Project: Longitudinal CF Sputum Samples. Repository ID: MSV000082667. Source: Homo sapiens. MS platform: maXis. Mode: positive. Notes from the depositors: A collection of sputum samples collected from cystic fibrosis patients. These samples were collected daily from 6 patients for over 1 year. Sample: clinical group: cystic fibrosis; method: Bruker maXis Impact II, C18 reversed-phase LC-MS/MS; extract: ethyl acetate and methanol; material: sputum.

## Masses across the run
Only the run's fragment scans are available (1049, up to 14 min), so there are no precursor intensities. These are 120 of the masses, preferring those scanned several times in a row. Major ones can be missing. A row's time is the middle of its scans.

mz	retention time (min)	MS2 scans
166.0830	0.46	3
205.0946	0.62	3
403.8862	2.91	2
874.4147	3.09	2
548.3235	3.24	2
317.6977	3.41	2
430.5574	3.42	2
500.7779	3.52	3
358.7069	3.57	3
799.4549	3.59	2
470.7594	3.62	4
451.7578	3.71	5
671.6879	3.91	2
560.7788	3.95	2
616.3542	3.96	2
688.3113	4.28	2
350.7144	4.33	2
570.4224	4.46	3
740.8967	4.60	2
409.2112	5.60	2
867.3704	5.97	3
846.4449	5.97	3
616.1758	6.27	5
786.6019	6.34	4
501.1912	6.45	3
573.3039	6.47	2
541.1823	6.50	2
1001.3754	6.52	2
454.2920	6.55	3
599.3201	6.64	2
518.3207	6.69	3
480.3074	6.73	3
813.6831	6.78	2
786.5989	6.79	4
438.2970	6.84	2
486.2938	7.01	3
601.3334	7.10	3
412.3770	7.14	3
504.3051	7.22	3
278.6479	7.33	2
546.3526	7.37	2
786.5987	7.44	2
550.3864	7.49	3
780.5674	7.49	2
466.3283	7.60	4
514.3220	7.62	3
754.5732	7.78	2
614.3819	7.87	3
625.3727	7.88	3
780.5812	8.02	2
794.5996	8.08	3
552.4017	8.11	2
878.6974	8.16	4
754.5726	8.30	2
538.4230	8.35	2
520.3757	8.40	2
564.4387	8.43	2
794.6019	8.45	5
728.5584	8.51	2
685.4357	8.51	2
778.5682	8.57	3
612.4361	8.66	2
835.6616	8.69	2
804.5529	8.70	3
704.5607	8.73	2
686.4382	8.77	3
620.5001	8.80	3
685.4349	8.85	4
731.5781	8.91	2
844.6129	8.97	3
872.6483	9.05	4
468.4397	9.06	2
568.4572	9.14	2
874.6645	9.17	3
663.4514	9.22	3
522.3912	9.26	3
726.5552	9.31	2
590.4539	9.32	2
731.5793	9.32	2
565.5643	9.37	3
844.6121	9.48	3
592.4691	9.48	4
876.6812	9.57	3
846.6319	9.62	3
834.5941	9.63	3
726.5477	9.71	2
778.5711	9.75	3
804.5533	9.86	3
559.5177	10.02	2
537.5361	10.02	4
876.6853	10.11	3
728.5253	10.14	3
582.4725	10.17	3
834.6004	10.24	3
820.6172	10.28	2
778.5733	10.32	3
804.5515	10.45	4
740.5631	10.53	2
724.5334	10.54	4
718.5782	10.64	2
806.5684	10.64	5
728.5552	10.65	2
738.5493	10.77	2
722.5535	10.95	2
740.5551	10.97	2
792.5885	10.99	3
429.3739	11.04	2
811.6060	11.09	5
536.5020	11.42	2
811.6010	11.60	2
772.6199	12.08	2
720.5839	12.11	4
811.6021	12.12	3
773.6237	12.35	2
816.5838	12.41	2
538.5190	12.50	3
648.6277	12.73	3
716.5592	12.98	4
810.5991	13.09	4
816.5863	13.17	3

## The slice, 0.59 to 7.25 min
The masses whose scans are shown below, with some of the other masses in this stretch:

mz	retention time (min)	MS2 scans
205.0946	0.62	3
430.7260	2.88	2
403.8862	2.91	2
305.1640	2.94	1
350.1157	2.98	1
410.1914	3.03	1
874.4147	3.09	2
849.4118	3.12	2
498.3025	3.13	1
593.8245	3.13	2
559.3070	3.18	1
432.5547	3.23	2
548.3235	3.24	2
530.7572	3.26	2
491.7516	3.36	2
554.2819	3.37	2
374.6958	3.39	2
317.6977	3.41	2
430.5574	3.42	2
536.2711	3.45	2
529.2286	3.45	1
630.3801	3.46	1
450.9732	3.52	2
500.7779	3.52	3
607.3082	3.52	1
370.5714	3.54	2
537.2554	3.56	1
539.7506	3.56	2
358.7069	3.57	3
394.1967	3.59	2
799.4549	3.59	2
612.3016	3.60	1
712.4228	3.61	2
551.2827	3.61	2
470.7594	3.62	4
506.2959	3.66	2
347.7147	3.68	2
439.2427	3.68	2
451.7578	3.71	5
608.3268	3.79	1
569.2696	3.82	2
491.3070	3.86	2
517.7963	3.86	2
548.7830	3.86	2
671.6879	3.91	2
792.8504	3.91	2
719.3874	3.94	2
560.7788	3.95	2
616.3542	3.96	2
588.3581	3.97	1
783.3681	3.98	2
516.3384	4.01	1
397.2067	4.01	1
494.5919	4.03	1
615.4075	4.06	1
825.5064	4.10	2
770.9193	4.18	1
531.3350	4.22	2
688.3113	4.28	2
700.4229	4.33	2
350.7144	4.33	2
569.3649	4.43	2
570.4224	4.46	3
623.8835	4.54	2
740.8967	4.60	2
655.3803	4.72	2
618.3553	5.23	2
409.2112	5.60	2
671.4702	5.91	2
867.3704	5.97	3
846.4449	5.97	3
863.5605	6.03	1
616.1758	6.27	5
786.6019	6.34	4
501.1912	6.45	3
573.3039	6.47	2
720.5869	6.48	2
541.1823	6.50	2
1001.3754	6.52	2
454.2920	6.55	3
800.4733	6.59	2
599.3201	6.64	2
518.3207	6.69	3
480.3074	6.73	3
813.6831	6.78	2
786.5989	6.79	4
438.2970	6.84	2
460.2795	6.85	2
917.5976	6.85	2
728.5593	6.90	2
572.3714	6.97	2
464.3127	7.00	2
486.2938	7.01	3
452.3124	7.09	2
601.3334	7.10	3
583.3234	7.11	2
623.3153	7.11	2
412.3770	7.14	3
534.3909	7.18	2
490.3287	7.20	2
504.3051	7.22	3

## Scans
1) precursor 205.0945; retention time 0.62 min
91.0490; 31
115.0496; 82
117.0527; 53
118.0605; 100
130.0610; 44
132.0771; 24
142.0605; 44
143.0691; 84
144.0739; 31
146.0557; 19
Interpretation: Fragments with one fitting formula: 142.0605 C5H8N3O2+, 115.0496 C4H7N2O2+.

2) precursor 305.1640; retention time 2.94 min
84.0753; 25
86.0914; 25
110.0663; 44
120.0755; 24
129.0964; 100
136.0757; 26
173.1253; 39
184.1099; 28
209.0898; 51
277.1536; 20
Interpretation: Fragments with one fitting formula: 136.0757 C8H10NO+. Often a marker: 136.0757 (tyrosine immonium); isomers are possible.

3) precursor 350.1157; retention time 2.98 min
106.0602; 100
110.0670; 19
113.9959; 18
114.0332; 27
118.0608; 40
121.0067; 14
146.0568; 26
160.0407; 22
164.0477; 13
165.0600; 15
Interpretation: [M+H]+ of C16H19N3O4S; a weak lead is Ampicillin, CC1(C)SC2C(NC(=O)C(N)c3ccccc3)C(=O)N2C1C(=O)O or something close to it. Class: Lactams.
Chance of each structure for C16H19N3O4S [M+H]+:
  Ampicillin, CC1(C)SC2C(NC(=O)C(N)c3ccccc3)C(=O)N2C1C(=O)O: 0.38
  not listed: 0.62

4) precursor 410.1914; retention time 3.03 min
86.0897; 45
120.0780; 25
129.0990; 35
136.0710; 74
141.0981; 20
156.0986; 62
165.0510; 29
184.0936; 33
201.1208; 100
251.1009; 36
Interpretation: Tentative composition C19H28N3O7+.

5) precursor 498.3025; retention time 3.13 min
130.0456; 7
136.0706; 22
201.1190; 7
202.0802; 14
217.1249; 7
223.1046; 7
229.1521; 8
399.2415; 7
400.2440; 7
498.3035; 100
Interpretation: Ion C22H40N7O6+, likely [M+H]+ of C22H39N7O6; structure open. A better scan would help confirm this.
Chance of each structure for C22H39N7O6 [M+H]+:
  CC(C)CC(NC(=O)C(CCCNC(=N)N)NC(=O)C1CCC(=O)N1)C(=O)NC(C(=O)O)C(C)C (in silico): 0.11
  CCC(C)C(NC(=O)C(CCCNC(=N)N)NC(=O)C1CCC(=O)N1)C(=O)NC(C(=O)O)C(C)C (in silico): 0.04
  not listed: 0.85

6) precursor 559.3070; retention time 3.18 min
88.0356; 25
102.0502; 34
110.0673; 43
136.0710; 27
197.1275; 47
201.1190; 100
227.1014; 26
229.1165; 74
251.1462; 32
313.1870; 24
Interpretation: Tentative composition C24H43N6O9+. A better scan would help confirm this.

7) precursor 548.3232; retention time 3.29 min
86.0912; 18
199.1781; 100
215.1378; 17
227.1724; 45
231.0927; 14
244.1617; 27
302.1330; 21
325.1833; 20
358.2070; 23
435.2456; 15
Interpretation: Tentative composition C27H50NO8S+. The call may need more than this one scan. Some main peaks are unassigned, so the spectrum may be mixed.

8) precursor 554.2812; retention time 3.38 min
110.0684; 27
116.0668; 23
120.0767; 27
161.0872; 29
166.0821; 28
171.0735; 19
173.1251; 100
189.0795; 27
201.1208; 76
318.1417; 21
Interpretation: Tentative composition C25H40N5O9+. A better scan would help confirm this.

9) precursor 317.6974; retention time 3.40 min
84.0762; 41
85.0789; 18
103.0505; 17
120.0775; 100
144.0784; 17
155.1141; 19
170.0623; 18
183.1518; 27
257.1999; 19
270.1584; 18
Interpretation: Unknown.

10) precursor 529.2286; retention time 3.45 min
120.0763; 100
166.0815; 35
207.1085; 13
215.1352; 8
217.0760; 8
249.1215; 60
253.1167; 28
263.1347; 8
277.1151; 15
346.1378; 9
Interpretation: Ion C26H33N4O8+, likely [M+H]+ of C26H32N4O8; structure open.
Chance of each structure for C26H32N4O8 [M+H]+:
  NC(Cc1ccccc1)C(=O)NC(CCC(=O)O)C(=O)NC(CO)C(=O)NC(Cc1ccccc1)C(=O)O (in silico): 0.19
  not listed: 0.81

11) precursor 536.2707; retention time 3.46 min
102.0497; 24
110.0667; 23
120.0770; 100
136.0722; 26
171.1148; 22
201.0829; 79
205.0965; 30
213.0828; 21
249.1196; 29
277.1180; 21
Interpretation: Tentative composition C25H38N5O8+.

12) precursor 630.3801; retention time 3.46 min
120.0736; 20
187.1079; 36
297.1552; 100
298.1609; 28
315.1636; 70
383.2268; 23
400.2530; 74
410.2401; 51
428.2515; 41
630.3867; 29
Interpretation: Ion C28H52N7O9+, likely [M+H]+ of C28H51N7O9; structure open. A better scan would help confirm this.

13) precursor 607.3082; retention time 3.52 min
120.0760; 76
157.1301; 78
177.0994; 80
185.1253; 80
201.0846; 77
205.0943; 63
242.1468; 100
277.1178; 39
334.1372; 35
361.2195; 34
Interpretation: Ion C28H43N6O9+, likely [M+H]+ of C28H42N6O9; structure open.
Chance of each structure for C28H42N6O9 [M+H]+:
  CC(C)CC(NC(=O)C(C)N)C(=O)NCC(=O)NC(Cc1ccccc1)C(=O)NC(CCC(=O)O)C(=O)NC(C)C(=O)O (in silico): 0.11
  not listed: 0.89

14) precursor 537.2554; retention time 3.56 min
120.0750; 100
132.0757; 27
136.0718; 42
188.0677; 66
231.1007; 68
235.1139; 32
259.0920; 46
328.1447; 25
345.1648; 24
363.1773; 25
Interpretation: Tentative composition C25H37N4O9+. A better scan would help confirm this.

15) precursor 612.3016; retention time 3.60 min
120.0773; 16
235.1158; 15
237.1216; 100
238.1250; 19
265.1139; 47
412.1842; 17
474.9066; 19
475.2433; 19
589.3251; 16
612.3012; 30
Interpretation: Tentative composition C31H42N5O8+. This ion alone may not settle the call.

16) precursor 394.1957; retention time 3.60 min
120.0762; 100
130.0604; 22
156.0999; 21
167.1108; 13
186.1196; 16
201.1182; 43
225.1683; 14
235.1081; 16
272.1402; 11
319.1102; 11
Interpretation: Ion C19H28N3O6+, likely [M+H]+ of C19H27N3O6; structure open. A better scan would help confirm this.
Chance of each structure for C19H27N3O6 [M+H]+:
  Asp-Ile-Phe, CCC(C)C(NC(=O)C(N)CC(=O)O)C(=O)NC(Cc1ccccc1)C(=O)O: 0.06
  Asp-Leu-Phe, CC(C)CC(NC(=O)C(N)CC(=O)O)C(=O)NC(Cc1ccccc1)C(=O)O: 0.06
  not listed: 0.88

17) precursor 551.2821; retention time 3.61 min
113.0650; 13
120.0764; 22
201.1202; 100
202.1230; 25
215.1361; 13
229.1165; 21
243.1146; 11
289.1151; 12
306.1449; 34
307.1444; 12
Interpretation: Ion C25H39N6O8+, likely [M+H]+ of C25H38N6O8; structure open.

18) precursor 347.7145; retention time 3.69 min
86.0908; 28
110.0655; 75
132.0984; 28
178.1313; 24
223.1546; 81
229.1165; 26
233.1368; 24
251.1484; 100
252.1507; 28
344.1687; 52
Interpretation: Unassigned.

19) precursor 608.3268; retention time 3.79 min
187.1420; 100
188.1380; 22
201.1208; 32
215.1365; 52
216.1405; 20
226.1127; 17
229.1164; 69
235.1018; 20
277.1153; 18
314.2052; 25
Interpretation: Ion C29H46N5O9+, likely [M+H]+ of C29H45N5O9; structure open. A better scan would help confirm this.

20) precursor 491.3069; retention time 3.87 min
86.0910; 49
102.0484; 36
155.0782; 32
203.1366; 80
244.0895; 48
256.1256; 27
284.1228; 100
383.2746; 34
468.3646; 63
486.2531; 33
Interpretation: Tentative composition C22H43N4O8+. This ion alone may not settle the call.

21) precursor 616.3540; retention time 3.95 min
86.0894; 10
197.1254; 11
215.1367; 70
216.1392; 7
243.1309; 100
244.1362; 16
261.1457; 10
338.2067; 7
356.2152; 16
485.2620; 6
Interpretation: Ion C28H50N5O10+, likely [M+H]+ of C28H49N5O10; structure open.

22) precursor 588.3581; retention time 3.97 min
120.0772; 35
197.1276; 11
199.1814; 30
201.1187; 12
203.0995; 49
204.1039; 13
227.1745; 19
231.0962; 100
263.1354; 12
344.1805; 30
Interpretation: Not annotated.

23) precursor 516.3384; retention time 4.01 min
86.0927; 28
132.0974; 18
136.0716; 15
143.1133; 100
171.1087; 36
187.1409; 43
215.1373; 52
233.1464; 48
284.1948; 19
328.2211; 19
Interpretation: Tentative composition C24H46N5O7+. A better scan would help confirm this.

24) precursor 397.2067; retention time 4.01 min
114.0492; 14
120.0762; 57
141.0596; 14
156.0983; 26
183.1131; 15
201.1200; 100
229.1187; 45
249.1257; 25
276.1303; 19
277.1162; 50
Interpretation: Not annotated.

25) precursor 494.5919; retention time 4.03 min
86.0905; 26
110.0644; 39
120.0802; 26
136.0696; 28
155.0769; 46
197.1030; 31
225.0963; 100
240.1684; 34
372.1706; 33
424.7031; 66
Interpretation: Fragments with one fitting formula: 120.0802 C8H10N+. Often a marker: 120.0802 (phenylalanine immonium); isomers are possible.

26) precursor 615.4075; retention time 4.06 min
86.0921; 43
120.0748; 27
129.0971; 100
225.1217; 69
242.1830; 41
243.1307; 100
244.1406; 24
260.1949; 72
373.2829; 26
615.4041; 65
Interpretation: Ion C29H55N6O8+, likely [M+H]+ of C29H54N6O8; structure open.

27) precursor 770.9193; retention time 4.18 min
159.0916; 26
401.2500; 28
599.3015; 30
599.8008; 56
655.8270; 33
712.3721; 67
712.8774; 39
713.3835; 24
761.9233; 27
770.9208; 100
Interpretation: Fragments with one fitting formula: 159.0916 C10H11N2+. Often a marker: 159.0916 (tryptophan immonium); isomers are possible.

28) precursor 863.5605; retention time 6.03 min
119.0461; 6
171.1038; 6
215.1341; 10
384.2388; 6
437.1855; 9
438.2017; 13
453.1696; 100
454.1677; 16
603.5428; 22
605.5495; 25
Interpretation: Tentative composition C45H84O13P+. A better scan would help confirm this.

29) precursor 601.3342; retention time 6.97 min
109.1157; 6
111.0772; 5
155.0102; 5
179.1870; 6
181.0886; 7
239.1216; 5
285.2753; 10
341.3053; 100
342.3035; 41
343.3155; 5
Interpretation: Tentative composition C27H54O12P+.

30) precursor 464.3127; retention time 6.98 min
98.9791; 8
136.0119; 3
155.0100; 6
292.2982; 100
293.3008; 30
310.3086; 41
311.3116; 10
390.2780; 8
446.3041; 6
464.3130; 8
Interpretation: A weak lead: LPE O-18:2, C23H46NO6P, [M+H]+. A better scan would help confirm this.

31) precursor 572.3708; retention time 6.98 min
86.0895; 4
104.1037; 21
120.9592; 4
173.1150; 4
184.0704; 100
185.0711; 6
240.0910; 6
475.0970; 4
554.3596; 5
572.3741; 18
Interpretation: Composition C30H55NO7P+; not identified further.

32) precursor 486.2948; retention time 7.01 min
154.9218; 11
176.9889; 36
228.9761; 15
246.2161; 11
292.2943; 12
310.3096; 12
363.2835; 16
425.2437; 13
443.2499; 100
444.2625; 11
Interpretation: Comes out with scan 30, and the two masses fit one molecule, C23H46NO6P, as [M+H]+ there and [M+Na]+ here. So this ion is probably C23H46NNaO6P+.

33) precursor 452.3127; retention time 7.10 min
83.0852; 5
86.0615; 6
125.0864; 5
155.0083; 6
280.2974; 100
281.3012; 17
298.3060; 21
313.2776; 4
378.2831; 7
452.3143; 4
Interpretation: Tentative composition C22H47NO6P+. A better scan would help confirm this.

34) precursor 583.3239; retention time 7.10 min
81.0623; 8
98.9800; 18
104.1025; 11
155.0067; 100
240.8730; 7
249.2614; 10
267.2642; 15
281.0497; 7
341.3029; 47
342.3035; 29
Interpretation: Tentative composition C27H52O11P+. A better scan would help confirm this. Some main peaks are unassigned, so the spectrum may be mixed.

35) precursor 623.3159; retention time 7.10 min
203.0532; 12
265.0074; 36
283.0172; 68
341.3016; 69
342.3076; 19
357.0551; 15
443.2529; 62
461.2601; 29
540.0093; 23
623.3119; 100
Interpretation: Neutral losses: C6H12O6 to 443.2529. Composition C27H53NaO12P+; not identified further.

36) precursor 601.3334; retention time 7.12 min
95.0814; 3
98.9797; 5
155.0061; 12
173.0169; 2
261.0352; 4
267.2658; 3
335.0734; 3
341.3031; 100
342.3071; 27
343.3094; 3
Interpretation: A weak lead: LPI 18:0, C27H53O12P, [M+H]+. This ion alone may not settle the call.

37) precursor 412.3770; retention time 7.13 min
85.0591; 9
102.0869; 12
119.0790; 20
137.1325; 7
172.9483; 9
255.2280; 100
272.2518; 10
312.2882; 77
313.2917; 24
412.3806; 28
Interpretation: Composition C25H50NO3+; not identified further. A better scan would help confirm this. Some main peaks are unassigned, so the spectrum may be mixed.

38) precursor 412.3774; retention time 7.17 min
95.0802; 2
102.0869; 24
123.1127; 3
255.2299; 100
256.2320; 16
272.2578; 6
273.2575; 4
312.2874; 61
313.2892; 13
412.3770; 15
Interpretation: Composition C25H50NO3+; not identified further. A better scan would help confirm this.

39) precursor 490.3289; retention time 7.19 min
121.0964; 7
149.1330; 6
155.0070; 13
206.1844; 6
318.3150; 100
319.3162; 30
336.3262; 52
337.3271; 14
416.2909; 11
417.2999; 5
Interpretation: A weak lead: LPE O-20:3, C25H48NO6P, [M+H]+. A better scan would help confirm this.

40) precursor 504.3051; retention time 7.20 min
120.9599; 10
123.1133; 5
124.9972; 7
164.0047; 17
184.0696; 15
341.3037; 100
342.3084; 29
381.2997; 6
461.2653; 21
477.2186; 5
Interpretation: Likely the lipid LPE 18:0 (C23H48NO7P, [M+Na]+).

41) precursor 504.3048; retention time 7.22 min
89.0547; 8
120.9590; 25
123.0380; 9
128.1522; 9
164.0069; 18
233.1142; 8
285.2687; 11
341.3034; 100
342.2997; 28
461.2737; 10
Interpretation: A weak lead: LPE 18:0, C23H48NO7P, [M+Na]+. A better scan would help confirm this.

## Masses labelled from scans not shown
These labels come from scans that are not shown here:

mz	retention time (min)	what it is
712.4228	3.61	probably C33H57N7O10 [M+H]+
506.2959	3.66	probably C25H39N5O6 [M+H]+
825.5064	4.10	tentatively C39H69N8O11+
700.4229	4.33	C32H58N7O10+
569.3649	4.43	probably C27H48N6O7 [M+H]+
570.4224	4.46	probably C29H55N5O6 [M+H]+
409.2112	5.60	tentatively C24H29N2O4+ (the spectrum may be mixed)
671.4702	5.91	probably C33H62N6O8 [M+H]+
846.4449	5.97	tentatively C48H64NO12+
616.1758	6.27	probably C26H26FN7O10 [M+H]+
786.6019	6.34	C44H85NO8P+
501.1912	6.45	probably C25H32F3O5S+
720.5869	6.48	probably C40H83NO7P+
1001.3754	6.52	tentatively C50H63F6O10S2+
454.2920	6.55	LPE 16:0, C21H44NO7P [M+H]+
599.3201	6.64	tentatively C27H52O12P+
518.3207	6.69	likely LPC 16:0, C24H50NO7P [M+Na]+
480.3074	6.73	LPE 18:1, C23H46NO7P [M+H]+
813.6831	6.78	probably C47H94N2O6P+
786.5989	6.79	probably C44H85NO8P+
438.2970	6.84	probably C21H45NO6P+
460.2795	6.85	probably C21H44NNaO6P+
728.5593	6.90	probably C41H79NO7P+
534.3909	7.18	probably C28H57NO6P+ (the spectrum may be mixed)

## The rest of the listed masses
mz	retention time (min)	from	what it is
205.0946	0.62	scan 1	unlabelled
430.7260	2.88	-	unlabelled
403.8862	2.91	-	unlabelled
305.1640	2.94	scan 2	unlabelled
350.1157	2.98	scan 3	tentatively Ampicillin or an isomer, C16H19N3O4S [M+H]+
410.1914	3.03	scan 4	tentatively C19H28N3O7+
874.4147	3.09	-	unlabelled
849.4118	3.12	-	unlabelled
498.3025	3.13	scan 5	probably C22H39N7O6 [M+H]+
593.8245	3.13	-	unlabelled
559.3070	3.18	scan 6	tentatively C24H43N6O9+
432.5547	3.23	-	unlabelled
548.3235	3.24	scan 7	tentatively C27H50NO8S+ (the spectrum may be mixed)
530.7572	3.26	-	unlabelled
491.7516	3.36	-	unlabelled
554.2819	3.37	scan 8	tentatively C25H40N5O9+
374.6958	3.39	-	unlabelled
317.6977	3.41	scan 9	unlabelled
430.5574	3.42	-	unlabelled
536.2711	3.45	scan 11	tentatively C25H38N5O8+
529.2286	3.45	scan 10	probably C26H32N4O8 [M+H]+
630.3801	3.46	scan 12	probably C28H51N7O9 [M+H]+
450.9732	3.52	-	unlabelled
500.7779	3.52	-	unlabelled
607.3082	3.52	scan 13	probably C28H42N6O9 [M+H]+
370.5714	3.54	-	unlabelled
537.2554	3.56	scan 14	tentatively C25H37N4O9+
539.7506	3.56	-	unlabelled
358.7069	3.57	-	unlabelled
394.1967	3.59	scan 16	probably C19H27N3O6 [M+H]+
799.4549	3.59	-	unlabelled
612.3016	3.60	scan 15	tentatively C31H42N5O8+
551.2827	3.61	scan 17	probably C25H38N6O8 [M+H]+
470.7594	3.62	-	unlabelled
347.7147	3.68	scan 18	unlabelled
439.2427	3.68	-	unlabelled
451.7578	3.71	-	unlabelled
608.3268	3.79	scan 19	probably C29H45N5O9 [M+H]+
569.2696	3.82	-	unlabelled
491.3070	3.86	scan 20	tentatively C22H43N4O8+
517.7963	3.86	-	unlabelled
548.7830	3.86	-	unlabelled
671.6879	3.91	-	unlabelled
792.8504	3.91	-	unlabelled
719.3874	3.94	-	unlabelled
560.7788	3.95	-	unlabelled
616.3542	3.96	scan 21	probably C28H49N5O10 [M+H]+
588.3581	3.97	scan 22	unlabelled
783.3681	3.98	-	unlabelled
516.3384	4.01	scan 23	tentatively C24H46N5O7+
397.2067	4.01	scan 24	unlabelled
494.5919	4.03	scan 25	unlabelled
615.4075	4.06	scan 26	probably C29H54N6O8 [M+H]+
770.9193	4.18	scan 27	unlabelled
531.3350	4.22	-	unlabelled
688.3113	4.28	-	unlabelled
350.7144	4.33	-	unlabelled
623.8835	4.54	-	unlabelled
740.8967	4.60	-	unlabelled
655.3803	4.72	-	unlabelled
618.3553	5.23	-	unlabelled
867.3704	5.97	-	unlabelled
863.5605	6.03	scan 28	tentatively C45H84O13P+
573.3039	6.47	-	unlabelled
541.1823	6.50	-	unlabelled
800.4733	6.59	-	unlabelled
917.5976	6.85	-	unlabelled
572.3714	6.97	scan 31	probably C30H55NO7P+
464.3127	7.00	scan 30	tentatively LPE O-18:2, C23H46NO6P [M+H]+
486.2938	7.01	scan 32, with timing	probably [M+Na]+ of the molecule that gives 464.3127 (tentatively LPE O-18:2)
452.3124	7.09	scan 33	tentatively C22H47NO6P+
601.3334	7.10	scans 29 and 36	tentatively LPI 18:0, C27H53O12P [M+H]+
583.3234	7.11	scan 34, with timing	probably [M+H-H2O]+ of the molecule that gives 601.3334 (tentatively LPI 18:0)
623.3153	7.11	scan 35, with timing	probably [M+Na]+ of the molecule that gives 601.3334 (tentatively LPI 18:0)
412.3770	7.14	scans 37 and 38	probably C25H50NO3+ (the spectrum may be mixed)
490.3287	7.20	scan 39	tentatively LPE O-20:3, C25H48NO6P [M+H]+
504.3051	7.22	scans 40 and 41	likely LPE 18:0, C23H48NO7P [M+Na]+

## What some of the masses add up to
- At 7.00 min, 2 masses probably come from one molecule, tentatively LPE O-18:2 (C23H46NO6P): 464.3127 [M+H]+ and 486.2938 [M+Na]+.
- At 7.10 min, 3 masses probably come from one molecule, tentatively LPI 18:0 (C27H53O12P): 601.3334 [M+H]+, 623.3153 [M+Na]+ and 583.3234 [M+H-H2O]+.